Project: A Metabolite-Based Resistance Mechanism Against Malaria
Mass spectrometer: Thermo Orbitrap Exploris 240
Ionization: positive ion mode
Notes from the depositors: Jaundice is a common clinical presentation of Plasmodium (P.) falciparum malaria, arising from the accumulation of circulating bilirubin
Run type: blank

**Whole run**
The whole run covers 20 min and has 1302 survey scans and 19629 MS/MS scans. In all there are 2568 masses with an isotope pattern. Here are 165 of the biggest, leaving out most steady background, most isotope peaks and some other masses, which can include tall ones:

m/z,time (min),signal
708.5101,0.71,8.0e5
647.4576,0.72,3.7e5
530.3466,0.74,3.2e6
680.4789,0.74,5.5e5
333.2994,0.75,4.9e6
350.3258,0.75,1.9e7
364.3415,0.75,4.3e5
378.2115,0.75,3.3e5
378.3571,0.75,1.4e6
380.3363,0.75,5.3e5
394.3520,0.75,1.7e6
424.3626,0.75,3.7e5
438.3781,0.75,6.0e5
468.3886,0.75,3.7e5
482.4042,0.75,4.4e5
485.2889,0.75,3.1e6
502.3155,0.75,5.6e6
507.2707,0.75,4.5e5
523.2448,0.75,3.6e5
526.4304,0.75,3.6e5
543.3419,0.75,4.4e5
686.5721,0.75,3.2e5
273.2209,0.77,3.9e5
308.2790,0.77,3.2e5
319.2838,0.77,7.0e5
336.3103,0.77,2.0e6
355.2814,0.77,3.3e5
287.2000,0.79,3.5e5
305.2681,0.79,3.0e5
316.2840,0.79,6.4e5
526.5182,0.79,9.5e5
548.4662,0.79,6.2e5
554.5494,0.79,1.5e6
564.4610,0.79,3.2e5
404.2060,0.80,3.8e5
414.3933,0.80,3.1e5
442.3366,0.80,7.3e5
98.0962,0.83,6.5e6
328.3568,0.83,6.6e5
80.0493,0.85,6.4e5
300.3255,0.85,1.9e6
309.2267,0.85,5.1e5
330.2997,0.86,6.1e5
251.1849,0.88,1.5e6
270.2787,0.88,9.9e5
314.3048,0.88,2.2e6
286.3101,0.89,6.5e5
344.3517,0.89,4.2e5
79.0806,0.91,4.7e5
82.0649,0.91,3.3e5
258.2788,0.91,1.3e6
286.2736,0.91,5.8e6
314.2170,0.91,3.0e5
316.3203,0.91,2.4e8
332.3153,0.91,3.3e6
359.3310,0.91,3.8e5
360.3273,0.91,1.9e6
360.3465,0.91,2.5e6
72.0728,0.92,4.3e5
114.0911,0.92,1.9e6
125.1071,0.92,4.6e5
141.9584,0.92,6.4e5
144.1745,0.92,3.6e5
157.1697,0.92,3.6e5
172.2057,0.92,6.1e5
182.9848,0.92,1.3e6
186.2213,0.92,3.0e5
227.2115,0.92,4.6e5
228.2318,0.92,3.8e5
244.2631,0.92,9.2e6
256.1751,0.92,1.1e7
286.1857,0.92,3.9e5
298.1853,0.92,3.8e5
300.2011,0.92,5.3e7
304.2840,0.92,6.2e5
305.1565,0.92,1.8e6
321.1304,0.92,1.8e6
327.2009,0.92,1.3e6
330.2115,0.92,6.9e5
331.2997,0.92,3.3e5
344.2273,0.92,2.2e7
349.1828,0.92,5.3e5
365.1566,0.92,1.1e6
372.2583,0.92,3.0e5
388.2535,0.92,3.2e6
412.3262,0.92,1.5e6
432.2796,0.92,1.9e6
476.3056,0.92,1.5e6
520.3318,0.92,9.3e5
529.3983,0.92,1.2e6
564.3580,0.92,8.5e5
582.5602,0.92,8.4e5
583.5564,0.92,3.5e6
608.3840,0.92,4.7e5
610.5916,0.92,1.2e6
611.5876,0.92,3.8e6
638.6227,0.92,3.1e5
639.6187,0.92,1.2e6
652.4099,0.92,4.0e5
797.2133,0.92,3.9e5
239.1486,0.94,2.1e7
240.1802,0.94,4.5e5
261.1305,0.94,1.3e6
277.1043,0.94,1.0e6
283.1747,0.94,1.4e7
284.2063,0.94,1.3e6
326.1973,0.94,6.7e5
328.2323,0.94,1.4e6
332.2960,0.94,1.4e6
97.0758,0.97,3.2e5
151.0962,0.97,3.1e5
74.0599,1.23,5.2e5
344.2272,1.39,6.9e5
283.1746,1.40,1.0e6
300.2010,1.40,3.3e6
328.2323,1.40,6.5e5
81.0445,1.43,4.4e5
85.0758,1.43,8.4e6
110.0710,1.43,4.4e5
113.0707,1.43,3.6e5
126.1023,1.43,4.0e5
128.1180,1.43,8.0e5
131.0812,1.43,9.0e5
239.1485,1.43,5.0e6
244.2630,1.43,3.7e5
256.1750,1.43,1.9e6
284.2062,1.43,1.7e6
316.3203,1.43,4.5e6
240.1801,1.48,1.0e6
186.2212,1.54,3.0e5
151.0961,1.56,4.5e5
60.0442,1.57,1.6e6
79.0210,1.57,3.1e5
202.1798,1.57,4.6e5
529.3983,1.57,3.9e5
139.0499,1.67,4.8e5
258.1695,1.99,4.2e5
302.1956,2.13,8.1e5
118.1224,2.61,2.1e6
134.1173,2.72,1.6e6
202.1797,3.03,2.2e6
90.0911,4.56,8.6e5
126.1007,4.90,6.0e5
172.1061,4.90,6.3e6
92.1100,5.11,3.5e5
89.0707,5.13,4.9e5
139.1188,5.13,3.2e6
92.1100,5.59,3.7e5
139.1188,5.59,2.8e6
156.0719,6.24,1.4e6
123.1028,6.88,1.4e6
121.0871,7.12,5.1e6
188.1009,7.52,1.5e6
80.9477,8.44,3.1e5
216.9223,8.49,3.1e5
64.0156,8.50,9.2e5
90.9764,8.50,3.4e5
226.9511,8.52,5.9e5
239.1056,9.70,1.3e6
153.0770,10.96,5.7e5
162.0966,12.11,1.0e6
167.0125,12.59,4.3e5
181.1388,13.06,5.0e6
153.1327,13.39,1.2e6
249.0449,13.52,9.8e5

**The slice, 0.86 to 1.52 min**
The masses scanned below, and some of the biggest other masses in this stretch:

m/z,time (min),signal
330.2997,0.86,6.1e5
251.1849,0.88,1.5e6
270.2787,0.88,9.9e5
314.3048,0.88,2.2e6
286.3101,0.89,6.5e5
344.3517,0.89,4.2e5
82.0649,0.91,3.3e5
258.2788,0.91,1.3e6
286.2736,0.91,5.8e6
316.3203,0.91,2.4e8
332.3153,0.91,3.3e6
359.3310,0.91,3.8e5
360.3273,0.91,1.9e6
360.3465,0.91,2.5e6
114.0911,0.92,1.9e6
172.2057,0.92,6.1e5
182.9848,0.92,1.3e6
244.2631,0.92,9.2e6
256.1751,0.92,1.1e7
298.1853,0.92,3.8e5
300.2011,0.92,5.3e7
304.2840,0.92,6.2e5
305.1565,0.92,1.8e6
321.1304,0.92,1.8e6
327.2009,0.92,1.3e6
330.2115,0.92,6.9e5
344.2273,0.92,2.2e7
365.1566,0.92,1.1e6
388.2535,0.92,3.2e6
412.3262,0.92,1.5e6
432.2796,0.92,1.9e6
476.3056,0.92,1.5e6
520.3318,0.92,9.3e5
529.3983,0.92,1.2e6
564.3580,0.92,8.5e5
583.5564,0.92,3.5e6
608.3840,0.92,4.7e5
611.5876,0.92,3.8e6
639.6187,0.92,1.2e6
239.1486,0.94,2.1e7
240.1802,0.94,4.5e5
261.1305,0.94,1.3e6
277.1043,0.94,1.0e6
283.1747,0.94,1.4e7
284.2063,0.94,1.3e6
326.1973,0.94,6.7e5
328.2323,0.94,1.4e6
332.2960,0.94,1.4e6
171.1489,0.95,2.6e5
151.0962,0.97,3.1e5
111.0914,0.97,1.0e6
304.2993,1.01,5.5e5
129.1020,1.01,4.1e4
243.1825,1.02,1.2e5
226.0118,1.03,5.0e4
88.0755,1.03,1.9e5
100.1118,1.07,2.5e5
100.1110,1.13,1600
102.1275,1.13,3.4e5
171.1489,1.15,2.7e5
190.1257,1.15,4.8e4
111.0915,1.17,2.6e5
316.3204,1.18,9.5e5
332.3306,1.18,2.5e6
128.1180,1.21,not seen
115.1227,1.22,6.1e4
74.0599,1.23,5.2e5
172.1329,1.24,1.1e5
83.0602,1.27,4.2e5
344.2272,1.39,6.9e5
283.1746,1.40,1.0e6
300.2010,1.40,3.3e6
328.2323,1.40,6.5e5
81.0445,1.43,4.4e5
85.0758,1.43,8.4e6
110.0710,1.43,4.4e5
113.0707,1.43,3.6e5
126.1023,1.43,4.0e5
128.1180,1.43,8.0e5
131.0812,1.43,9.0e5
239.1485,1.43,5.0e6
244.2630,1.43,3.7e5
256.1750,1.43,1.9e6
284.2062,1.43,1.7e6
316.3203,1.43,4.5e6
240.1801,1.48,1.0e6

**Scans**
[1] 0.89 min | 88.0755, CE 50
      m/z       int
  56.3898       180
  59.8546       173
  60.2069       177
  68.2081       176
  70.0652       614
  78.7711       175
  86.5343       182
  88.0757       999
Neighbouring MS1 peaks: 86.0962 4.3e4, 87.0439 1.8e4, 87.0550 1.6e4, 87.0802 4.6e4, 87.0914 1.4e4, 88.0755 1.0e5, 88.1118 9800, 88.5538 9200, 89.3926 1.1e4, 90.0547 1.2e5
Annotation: The ion is C4H10NO+. A better scan would help confirm this.

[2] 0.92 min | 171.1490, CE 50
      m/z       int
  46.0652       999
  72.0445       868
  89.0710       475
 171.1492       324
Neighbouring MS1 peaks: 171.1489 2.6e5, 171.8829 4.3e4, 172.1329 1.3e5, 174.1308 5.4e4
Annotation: [M+H]+ of C9H18N2O: 3-Cyclohexyl-1,1-dimethylurea, CN(C)C(=O)NC1CCCCC1. Confidence 0.90. Class: Organic carbonic acids and derivatives.
Ranked candidates for C9H18N2O [M+H]+: 3-Cyclohexyl-1,1-dimethylurea, CN(C)C(=O)NC1CCCCC1 (0.90) | other (0.10)
Peak formulas, by exact mass: 171.1492 = C9H19N2O+ (precursor) | 89.0710 = C3H9N2O+ (C6H10 lost) | 72.0445 = C3H6NO+ (C6H13N lost) | 46.0652 = C2H8N+

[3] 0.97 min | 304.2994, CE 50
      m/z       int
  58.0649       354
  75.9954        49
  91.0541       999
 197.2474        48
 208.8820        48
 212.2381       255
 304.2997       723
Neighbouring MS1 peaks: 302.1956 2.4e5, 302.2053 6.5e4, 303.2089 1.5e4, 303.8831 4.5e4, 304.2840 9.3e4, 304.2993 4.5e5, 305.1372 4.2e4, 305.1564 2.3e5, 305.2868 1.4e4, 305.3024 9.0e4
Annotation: Benzododecinium, CCCCCCCCCCCC[N+](C)(C)Cc1ccccc1 or a close isomer (C21H38N, [M]+). Confidence 0.97. Class: Benzene and substituted derivatives.
Peak formulas, by exact mass: 304.2997 = C21H38N+ (precursor) | 212.2381 = C14H30N+ (C7H8 lost) | 91.0541 = C7H7+ | 58.0649 = C3H8N+

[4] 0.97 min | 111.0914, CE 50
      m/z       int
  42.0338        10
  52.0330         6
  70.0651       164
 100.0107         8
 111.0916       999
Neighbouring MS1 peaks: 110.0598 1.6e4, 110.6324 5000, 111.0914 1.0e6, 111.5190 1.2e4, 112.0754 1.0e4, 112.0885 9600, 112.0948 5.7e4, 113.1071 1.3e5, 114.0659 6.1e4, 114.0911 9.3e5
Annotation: The ion is C6H11N2+. Confidence 0.99.
Peak formulas, by exact mass: 111.0916 = C6H11N2+ (precursor) | 70.0651 = C4H8N+ (C2H3N lost) | 42.0338 = C2H4N+ (C4H7N lost)

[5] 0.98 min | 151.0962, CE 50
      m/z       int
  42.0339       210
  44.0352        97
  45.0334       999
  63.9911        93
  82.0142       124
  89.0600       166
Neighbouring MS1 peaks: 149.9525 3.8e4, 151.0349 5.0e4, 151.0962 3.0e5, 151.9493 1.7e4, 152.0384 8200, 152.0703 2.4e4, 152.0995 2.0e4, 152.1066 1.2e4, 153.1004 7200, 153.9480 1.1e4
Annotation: The ion is C6H15O4+. Another ion of the same compound would help confirm this. Confidence 0.98.
Peak formulas, by exact mass: 89.0600 = C4H9O2+ (C2H6O2 lost) | 45.0334 = C2H5O+

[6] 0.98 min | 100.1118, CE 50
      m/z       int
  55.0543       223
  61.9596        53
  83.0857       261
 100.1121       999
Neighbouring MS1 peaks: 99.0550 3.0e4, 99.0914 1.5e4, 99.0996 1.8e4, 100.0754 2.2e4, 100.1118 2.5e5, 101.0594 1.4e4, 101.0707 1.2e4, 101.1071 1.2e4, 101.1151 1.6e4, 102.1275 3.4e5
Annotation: The ion is C6H14N+. Confidence 1.00.
Peak formulas, by exact mass: 100.1121 = C6H14N+ (precursor) | 83.0857 = C6H11+ (NH3 lost) | 55.0543 = C4H7+ (C2H7N lost)

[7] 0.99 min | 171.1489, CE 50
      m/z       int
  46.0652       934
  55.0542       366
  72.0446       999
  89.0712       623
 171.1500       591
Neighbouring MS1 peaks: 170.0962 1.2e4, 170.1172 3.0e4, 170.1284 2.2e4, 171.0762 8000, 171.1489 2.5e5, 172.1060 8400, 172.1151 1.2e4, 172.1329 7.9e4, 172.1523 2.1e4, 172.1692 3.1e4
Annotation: [M+H]+ of C9H18N2O: 3-Cyclohexyl-1,1-dimethylurea, CN(C)C(=O)NC1CCCCC1. Confidence 0.92. Class: Organic carbonic acids and derivatives.
Ranked candidates for C9H18N2O [M+H]+: 3-Cyclohexyl-1,1-dimethylurea, CN(C)C(=O)NC1CCCCC1 (0.92) | other (0.08)
Peak formulas, by exact mass: 171.1500 = C9H19N2O+ (precursor) | 89.0712 = C3H9N2O+ (C6H10 lost) | 72.0446 = C3H6NO+ (C6H13N lost) | 55.0542 = C4H7+ | 46.0652 = C2H8N+

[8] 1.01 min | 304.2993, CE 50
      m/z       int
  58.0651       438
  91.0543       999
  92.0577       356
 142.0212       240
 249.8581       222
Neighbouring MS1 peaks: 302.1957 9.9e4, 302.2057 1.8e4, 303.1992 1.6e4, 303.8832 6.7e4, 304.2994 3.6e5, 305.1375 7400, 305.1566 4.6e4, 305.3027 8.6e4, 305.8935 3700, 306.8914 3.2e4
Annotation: The ion is C21H38N+. Confidence 1.00. Class: Benzene and substituted derivatives.
Peak formulas, by exact mass: 91.0543 = C7H7+ | 58.0651 = C3H8N+

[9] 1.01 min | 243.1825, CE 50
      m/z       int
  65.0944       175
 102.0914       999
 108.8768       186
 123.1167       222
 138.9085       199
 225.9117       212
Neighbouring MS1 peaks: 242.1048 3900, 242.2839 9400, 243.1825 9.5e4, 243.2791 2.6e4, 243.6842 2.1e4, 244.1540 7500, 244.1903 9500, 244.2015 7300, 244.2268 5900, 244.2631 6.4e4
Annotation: Likely multiply charged ion. Another ion of the same compound would help confirm this. Confidence 0.90.

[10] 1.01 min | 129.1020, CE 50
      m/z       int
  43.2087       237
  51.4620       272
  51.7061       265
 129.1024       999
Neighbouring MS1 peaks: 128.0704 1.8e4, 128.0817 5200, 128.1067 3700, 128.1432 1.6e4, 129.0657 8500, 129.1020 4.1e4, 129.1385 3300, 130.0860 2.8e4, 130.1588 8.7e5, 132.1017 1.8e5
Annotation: The ion is C6H13N2O+. Another ion of the same compound would help confirm this.

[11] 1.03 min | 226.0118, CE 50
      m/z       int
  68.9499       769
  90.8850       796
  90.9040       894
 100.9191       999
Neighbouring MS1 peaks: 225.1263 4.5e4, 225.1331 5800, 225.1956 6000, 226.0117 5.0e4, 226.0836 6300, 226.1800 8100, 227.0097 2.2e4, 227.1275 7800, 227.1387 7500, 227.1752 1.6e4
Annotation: Likely inorganic or metal-containing ion. Confidence 0.65.

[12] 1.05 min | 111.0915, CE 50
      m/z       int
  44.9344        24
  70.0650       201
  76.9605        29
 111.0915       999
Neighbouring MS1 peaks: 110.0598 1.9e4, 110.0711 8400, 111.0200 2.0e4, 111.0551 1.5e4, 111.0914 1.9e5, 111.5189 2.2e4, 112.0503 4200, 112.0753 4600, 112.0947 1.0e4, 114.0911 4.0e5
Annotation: The ion is C6H11N2+. Confidence 0.99.
Peak formulas, by exact mass: 111.0915 = C6H11N2+ (precursor) | 70.0650 = C4H8N+ (C2H3N lost)

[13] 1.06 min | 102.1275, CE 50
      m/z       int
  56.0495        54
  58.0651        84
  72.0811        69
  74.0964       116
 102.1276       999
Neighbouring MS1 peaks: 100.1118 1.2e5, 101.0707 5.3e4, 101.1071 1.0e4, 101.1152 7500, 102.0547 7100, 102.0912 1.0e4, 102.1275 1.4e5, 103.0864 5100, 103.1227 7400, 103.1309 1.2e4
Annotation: C6H16N+; most likely C6H15N as [M+H]+. No structure assigned. Confidence 0.92. Class: Organonitrogen compounds.
Ranked candidates for C6H15N [M+H]+: Triethylamine, CCN(CC)CC (0.45) | other (0.55)
Peak formulas, by exact mass: 102.1276 = C6H16N+ (precursor) | 74.0964 = C4H12N+ (C2H4 lost) | 72.0811 = C4H10N+ (C2H6 lost) | 58.0651 = C3H8N+ (C3H8 lost)

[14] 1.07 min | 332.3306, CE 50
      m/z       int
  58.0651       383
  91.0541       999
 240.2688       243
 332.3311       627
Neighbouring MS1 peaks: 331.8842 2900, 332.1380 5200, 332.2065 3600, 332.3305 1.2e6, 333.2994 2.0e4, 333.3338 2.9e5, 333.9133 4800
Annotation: Benzyl-dimethyl-tetradecylammonium, CCCCCCCCCCCCCC[N+](C)(C)Cc1ccccc1 or a close isomer (C23H42N, [M]+). Confidence 0.97. Class: Benzene and substituted derivatives.
Peak formulas, by exact mass: 332.3311 = C23H42N+ (precursor) | 240.2688 = C16H34N+ (C7H8 lost) | 91.0541 = C7H7+ | 58.0651 = C3H8N+

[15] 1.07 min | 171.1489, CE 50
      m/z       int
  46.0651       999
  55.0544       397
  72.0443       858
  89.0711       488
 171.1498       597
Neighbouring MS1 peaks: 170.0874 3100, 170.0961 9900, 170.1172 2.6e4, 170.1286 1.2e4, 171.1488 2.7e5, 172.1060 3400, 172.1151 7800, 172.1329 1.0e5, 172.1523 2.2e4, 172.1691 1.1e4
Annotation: C9H19N2O+; most likely C9H18N2O as [M+H]+. No structure assigned. Confidence 0.99. Class: Organic carbonic acids and derivatives.
Ranked candidates for C9H18N2O [M+H]+: 3-Cyclohexyl-1,1-dimethylurea, CN(C)C(=O)NC1CCCCC1 (0.19) | other (0.81)
Peak formulas, by exact mass: 171.1498 = C9H19N2O+ (precursor) | 89.0711 = C3H9N2O+ (C6H10 lost) | 72.0443 = C3H6NO+ (C6H13N lost) | 55.0544 = C4H7+ | 46.0651 = C2H8N+

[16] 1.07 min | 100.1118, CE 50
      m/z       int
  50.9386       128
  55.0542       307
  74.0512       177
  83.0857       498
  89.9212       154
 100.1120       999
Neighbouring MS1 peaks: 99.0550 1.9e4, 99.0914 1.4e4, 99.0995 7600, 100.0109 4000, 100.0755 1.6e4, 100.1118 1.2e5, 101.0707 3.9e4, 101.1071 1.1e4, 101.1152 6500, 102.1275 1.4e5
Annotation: The ion is C6H14N+. Confidence 1.00.
Peak formulas, by exact mass: 100.1120 = C6H14N+ (precursor) | 83.0857 = C6H11+ (NH3 lost) | 55.0542 = C4H7+ (C2H7N lost)

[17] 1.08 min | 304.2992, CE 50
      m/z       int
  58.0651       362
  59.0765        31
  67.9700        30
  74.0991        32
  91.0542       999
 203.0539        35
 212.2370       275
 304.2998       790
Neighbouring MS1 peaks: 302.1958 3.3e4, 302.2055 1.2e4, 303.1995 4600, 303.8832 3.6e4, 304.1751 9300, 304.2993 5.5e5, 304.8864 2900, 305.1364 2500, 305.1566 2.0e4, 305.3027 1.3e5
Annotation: Benzododecinium, CCCCCCCCCCCC[N+](C)(C)Cc1ccccc1 or a close isomer (C21H38N, [M]+). Confidence 0.97. Class: Benzene and substituted derivatives.
Peak formulas, by exact mass: 304.2998 = C21H38N+ (precursor) | 212.2370 = C14H30N+ (C7H8 lost) | 91.0542 = C7H7+ | 58.0651 = C3H8N+

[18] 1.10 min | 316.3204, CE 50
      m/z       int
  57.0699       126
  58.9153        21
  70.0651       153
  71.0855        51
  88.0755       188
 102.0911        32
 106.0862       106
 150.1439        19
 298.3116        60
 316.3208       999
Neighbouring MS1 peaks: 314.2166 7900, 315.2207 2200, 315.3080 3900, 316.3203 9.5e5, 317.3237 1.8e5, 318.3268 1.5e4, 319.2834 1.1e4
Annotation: The ion is C19H42NO2+. Confidence 1.00.
Peak formulas, by exact mass: 316.3208 = C19H42NO2+ (precursor) | 71.0855 = C5H11+ | 57.0699 = C4H9+

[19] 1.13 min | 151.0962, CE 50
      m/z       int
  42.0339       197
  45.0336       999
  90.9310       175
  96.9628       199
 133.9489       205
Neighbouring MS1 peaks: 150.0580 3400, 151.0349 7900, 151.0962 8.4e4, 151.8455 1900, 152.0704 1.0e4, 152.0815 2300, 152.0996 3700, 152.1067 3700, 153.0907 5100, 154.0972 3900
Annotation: The ion is C6H15O4+. Confidence 1.00.
Ranked candidates for C6H14O4 [M+H]+: Triethylene glycol, OCCOCCOCCO (0.25) | 2,4-dimethoxybutane-1,3-diol, COCC(O)C(CO)OC (0.04) | other (0.71)
Peak formulas, by exact mass: 45.0336 = C2H5O+

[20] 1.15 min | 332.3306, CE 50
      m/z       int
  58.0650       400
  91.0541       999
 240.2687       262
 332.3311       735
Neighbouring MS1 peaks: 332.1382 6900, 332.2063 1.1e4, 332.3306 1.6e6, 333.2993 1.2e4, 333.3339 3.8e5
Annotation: The ion is C23H42N+. Confidence 1.00. Class: Benzene and substituted derivatives.
Peak formulas, by exact mass: 332.3311 = C23H42N+ (precursor) | 240.2687 = C16H34N+ (C7H8 lost) | 91.0541 = C7H7+ | 58.0650 = C3H8N+

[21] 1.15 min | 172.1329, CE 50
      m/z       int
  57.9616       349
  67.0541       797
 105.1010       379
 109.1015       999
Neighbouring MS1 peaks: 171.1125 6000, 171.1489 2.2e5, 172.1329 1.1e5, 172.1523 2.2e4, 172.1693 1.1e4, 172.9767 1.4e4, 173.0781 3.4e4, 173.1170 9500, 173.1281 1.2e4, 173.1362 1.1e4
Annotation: The ion is C9H18NO2+. Confidence 0.99.
Peak formulas, by exact mass: 109.1015 = C8H13+ (CH5NO2 lost) | 67.0541 = C5H7+

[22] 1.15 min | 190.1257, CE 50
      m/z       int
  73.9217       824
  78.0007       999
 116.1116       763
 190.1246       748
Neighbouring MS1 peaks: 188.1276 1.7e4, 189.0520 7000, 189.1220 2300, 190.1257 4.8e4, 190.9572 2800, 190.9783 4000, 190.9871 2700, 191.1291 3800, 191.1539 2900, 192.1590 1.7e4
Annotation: Tentative composition C9H20NOS+.

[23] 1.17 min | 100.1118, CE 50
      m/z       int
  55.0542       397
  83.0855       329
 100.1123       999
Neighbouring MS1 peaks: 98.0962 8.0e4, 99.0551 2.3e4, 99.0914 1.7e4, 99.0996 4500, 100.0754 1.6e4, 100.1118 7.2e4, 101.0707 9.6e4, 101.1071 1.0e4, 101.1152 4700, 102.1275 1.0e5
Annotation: The ion is C6H14N+. Confidence 1.00.
Peak formulas, by exact mass: 100.1123 = C6H14N+ (precursor) | 83.0855 = C6H11+ (NH3 lost) | 55.0542 = C4H7+ (C2H7N lost)

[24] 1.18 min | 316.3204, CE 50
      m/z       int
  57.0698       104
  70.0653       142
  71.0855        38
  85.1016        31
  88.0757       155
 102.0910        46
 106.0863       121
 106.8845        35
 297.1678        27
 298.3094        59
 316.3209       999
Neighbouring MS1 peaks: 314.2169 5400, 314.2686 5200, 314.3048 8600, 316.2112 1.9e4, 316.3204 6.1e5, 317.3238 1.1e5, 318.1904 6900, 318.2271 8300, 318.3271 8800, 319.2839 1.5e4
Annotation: The ion is C19H42NO2+. Confidence 1.00.
Peak formulas, by exact mass: 316.3209 = C19H42NO2+ (precursor) | 298.3094 = C19H40NO+ (H2O lost) | 85.1016 = C6H13+ | 71.0855 = C5H11+ | 57.0698 = C4H9+

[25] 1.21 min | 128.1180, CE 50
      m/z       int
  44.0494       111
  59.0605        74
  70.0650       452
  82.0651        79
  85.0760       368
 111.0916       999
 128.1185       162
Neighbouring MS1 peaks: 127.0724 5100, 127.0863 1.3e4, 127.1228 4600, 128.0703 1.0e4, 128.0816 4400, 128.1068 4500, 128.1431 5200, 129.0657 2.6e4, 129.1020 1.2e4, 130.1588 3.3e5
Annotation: C6H14N3+; most likely C6H13N3 as [M+H]+. No structure assigned. Confidence 0.91.
Ranked candidates for C6H13N3 [M+H]+: 2-(2-methyl-4,5-dihydroimidazol-1-yl)ethanamine, CC1=NCCN1CCN (0.12) | (2-methyl-1,4,5,6-tetrahydropyrimidin-6-yl)methanamine, CC1=NCCC(CN)N1 (0.06) | 2,6-dimethyl-1,4,5,6-tetrahydropyrimidin-4-amine, CC1=NC(N)CC(C)N1 (0.04) | other (0.78)
Peak formulas, by exact mass: 128.1185 = C6H14N3+ (precursor) | 111.0916 = C6H11N2+ (NH3 lost) | 85.0760 = C4H9N2+ (C2H5N lost) | 82.0651 = C5H8N+ (CH6N2 lost) | 70.0650 = C4H8N+ (C2H6N2 lost) | 59.0605 = C2H7N2+ (C4H7N lost) | 44.0494 = C2H6N+ (C4H8N2 lost)

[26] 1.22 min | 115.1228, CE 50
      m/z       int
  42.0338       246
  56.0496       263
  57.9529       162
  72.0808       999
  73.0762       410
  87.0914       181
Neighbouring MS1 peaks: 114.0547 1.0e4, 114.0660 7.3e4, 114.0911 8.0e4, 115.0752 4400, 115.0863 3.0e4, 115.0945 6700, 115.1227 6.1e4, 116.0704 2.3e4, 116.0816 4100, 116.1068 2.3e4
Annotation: The ion is C6H15N2+. Confidence 0.99.
Peak formulas, by exact mass: 87.0914 = C4H11N2+ (C2H4 lost) | 73.0762 = C3H9N2+ (C3H6 lost) | 72.0808 = C4H10N+ (C2H5N lost) | 56.0496 = C3H6N+ (C3H9N lost) | 42.0338 = C2H4N+ (C4H11N lost)

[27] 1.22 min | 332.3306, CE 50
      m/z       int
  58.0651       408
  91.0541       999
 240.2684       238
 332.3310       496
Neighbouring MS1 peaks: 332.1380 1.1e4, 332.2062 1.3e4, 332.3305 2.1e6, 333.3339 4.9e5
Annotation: Benzyl-dimethyl-tetradecylammonium, CCCCCCCCCCCCCC[N+](C)(C)Cc1ccccc1 or a close isomer (C23H42N, [M]+). Confidence 0.97. Class: Benzene and substituted derivatives.
Peak formulas, by exact mass: 332.3310 = C23H42N+ (precursor) | 240.2684 = C16H34N+ (C7H8 lost) | 91.0541 = C7H7+ | 58.0651 = C3H8N+

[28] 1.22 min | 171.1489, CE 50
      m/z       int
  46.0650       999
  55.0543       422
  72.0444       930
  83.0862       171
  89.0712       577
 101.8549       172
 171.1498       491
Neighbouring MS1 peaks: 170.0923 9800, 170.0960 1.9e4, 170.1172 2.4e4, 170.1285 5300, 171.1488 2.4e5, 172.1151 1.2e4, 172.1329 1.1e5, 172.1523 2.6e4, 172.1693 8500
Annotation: [M+H]+ of C9H18N2O: 3-Cyclohexyl-1,1-dimethylurea, CN(C)C(=O)NC1CCCCC1. Confidence 0.92. Class: Organic carbonic acids and derivatives.
Ranked candidates for C9H18N2O [M+H]+: 3-Cyclohexyl-1,1-dimethylurea, CN(C)C(=O)NC1CCCCC1 (0.92) | other (0.08)
Peak formulas, by exact mass: 171.1498 = C9H19N2O+ (precursor) | 89.0712 = C3H9N2O+ (C6H10 lost) | 83.0862 = C6H11+ (*C1CCCCC1) | 72.0444 = C3H6NO+ (C6H13N lost) | 55.0543 = C4H7+ | 46.0650 = C2H8N+

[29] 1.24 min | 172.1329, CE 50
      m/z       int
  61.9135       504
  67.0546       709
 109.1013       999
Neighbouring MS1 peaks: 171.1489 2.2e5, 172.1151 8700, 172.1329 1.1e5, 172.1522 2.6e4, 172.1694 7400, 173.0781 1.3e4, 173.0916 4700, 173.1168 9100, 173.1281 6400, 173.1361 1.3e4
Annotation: The ion is C9H18NO2+. Confidence 0.99.
Peak formulas, by exact mass: 109.1013 = C8H13+ (CH5NO2 lost) | 67.0546 = C5H7+

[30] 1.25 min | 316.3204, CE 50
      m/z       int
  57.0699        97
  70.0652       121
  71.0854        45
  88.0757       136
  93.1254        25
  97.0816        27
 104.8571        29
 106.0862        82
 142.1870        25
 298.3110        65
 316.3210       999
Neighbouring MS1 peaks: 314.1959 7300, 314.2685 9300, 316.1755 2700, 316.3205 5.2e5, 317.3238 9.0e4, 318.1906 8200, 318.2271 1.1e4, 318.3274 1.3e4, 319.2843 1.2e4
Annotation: The ion is C19H42NO2+. Confidence 1.00.
Peak formulas, by exact mass: 316.3210 = C19H42NO2+ (precursor) | 298.3110 = C19H40NO+ (H2O lost) | 71.0854 = C5H11+ | 57.0699 = C4H9+

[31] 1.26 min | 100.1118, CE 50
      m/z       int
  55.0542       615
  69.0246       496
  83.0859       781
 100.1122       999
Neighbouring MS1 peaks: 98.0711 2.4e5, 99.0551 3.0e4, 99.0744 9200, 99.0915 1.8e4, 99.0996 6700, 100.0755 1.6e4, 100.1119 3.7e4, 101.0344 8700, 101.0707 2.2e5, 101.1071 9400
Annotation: The ion is C6H14N+. Confidence 1.00.
Peak formulas, by exact mass: 100.1122 = C6H14N+ (precursor) | 83.0859 = C6H11+ (NH3 lost) | 55.0542 = C4H7+ (C2H7N lost)

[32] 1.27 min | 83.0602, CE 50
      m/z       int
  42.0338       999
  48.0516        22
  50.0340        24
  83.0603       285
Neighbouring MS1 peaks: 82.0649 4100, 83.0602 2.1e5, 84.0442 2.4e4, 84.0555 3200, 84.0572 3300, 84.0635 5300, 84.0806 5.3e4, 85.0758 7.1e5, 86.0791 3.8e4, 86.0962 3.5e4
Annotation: The ion is C4H7N2+. Confidence 0.99.
Peak formulas, by exact mass: 83.0603 = C4H7N2+ (precursor) | 42.0338 = C2H4N+ (C2H3N lost)

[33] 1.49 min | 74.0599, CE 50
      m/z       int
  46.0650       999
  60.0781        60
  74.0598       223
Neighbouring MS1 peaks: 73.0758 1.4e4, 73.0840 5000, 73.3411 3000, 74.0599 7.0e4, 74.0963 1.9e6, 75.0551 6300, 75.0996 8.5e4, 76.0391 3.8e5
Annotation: Tentatively Dimethylformamide, CN(C)C=O (C3H7NO, [M+H]+). A better scan would help confirm this. Confidence 0.65. The spectrum may be mixed.
Ranked candidates for C3H7NO [M+H]+: Dimethylformamide, CN(C)C=O (0.65) | N-Methylacetamide, CNC(C)=O (0.03) | other (0.32)
Peak formulas, by exact mass: 74.0598 = C3H8NO+ (precursor) | 46.0650 = C2H8N+ (CO lost)

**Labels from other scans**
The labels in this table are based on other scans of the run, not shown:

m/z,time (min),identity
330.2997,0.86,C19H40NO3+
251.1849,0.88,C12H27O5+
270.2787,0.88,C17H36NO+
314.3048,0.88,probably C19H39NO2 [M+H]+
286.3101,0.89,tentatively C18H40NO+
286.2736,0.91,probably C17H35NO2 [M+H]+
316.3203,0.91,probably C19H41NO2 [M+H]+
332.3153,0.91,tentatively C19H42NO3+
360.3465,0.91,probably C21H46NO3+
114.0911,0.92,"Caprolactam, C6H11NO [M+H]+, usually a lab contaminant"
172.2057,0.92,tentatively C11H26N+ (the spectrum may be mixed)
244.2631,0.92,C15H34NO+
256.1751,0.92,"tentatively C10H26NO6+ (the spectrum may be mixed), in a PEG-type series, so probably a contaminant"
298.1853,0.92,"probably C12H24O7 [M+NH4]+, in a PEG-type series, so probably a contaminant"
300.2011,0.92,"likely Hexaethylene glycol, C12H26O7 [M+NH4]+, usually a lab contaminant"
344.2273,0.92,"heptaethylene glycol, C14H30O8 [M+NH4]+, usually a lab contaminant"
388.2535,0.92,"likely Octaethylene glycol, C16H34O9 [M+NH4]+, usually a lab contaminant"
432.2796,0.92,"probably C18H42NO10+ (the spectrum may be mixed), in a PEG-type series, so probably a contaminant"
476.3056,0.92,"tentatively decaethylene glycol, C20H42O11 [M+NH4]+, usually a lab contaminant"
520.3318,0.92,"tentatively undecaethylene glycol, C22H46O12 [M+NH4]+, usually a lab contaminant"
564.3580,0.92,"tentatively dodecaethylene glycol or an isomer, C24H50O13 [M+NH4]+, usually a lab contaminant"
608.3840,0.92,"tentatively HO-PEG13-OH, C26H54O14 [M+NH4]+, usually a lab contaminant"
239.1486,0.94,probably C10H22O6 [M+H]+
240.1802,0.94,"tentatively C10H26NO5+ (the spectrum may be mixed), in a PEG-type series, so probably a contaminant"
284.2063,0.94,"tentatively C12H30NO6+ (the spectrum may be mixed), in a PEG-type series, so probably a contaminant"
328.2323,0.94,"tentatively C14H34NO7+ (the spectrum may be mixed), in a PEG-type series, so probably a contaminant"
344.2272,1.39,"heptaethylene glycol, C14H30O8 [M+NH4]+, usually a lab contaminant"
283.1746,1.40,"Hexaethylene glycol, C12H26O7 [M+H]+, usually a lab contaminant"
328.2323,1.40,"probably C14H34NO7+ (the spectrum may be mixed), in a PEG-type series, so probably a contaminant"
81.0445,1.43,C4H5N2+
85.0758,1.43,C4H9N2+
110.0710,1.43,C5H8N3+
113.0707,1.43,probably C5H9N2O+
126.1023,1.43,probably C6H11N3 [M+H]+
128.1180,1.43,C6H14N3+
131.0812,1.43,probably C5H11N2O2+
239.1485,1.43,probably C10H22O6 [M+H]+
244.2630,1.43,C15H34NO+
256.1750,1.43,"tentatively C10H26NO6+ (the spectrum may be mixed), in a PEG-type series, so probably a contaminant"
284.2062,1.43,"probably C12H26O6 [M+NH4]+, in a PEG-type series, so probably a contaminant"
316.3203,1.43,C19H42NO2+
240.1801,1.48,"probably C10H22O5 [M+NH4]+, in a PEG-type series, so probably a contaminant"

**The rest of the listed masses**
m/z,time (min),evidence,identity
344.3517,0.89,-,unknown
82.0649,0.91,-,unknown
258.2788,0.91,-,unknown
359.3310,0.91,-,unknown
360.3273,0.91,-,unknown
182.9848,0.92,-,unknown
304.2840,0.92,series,"likely an ethoxylated polymer, one of a series 44.026 Da apart in neutral mass"
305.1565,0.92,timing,"probably [M+Na]+ of the molecule that gives 300.2011 (likely Hexaethylene glycol), usually a lab contaminant"
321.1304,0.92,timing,"probably [M+K]+ of the molecule that gives 300.2011 (likely Hexaethylene glycol), usually a lab contaminant"
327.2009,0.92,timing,"probably [M+H]+ of the molecule that gives 344.2273 (heptaethylene glycol), usually a lab contaminant"
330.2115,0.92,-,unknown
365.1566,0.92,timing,"probably [M+K]+ of the molecule that gives 344.2273 (heptaethylene glycol), usually a lab contaminant"
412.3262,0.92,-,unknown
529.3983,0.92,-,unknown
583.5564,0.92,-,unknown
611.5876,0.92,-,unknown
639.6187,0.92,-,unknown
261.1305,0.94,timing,probably [M+Na]+ of the molecule that gives 239.1486 (C10H22O6)
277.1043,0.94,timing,probably [M+K]+ of the molecule that gives 239.1486 (C10H22O6)
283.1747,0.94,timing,"probably [M+H]+ of the molecule that gives 300.2011 (likely Hexaethylene glycol), usually a lab contaminant"
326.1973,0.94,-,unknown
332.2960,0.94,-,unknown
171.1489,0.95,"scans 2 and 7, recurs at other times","3-Cyclohexyl-1,1-dimethylurea, C9H18N2O [M+H]+ (perhaps background, or a peak's tail)"
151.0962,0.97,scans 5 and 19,probably C6H15O4+
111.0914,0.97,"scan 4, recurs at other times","C6H11N2+ (perhaps background, or a peak's tail)"
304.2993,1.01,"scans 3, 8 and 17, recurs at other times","Benzododecinium or an isomer, C21H38N [M]+, usually a lab contaminant (perhaps background, or a peak's tail)"
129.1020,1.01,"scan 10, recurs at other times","probably C6H13N2O+ (perhaps background, or a peak's tail)"
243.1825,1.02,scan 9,probably a multiply charged ion
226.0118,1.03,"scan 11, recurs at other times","probably an inorganic or metal-containing ion (perhaps background, or a peak's tail)"
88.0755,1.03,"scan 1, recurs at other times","probably C4H10NO+ (perhaps background, or a peak's tail)"
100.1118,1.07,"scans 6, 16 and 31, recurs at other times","C6H14N+ (perhaps background, or a peak's tail)"
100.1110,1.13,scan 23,C6H14N+
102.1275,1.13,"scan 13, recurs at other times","probably C6H15N [M+H]+ (perhaps background, or a peak's tail)"
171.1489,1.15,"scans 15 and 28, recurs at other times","3-Cyclohexyl-1,1-dimethylurea, C9H18N2O [M+H]+ (perhaps background, or a peak's tail)"
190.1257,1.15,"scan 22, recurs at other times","tentatively C9H20NOS+ (perhaps background, or a peak's tail)"
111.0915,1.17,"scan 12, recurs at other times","C6H11N2+ (perhaps background, or a peak's tail)"
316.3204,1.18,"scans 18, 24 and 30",C19H42NO2+
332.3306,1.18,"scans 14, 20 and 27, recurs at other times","Benzyl-dimethyl-tetradecylammonium or an isomer, C23H42N [M]+, usually a lab contaminant (perhaps background, or a peak's tail)"
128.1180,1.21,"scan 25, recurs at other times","probably C6H13N3 [M+H]+ (not in the survey scan, so doubtful) (perhaps background, or a peak's tail)"
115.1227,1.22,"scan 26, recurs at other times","C6H15N2+ (perhaps background, or a peak's tail)"
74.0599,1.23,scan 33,"tentatively Dimethylformamide, C3H7NO [M+H]+ (the spectrum may be mixed), usually a lab contaminant"
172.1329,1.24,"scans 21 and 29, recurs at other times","C9H18NO2+ (perhaps background, or a peak's tail)"
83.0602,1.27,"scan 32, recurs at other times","C4H7N2+ (perhaps background, or a peak's tail)"
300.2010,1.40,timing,"probably [M+NH4]+ of the molecule that gives 283.1746 (Hexaethylene glycol), usually a lab contaminant"

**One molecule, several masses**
- At 0.92 min, 4 masses probably come from one molecule, likely Hexaethylene glycol (C12H26O7), usually a lab contaminant: 300.2011 [M+NH4]+, 283.1747 [M+H]+, 305.1565 [M+Na]+ and 321.1304 [M+K]+.
- At 0.92 min, 3 masses probably come from one molecule, heptaethylene glycol (C14H30O8), usually a lab contaminant: 344.2273 [M+NH4]+, 327.2009 [M+H]+ and 365.1566 [M+K]+.
- At 0.94 min, 3 masses probably come from one molecule, C10H22O6: 239.1486 [M+H]+, 261.1305 [M+Na]+ and 277.1043 [M+K]+.
- At 1.40 min, 2 masses probably come from one molecule, Hexaethylene glycol (C12H26O7), usually a lab contaminant: 283.1746 [M+H]+ and 300.2010 [M+NH4]+.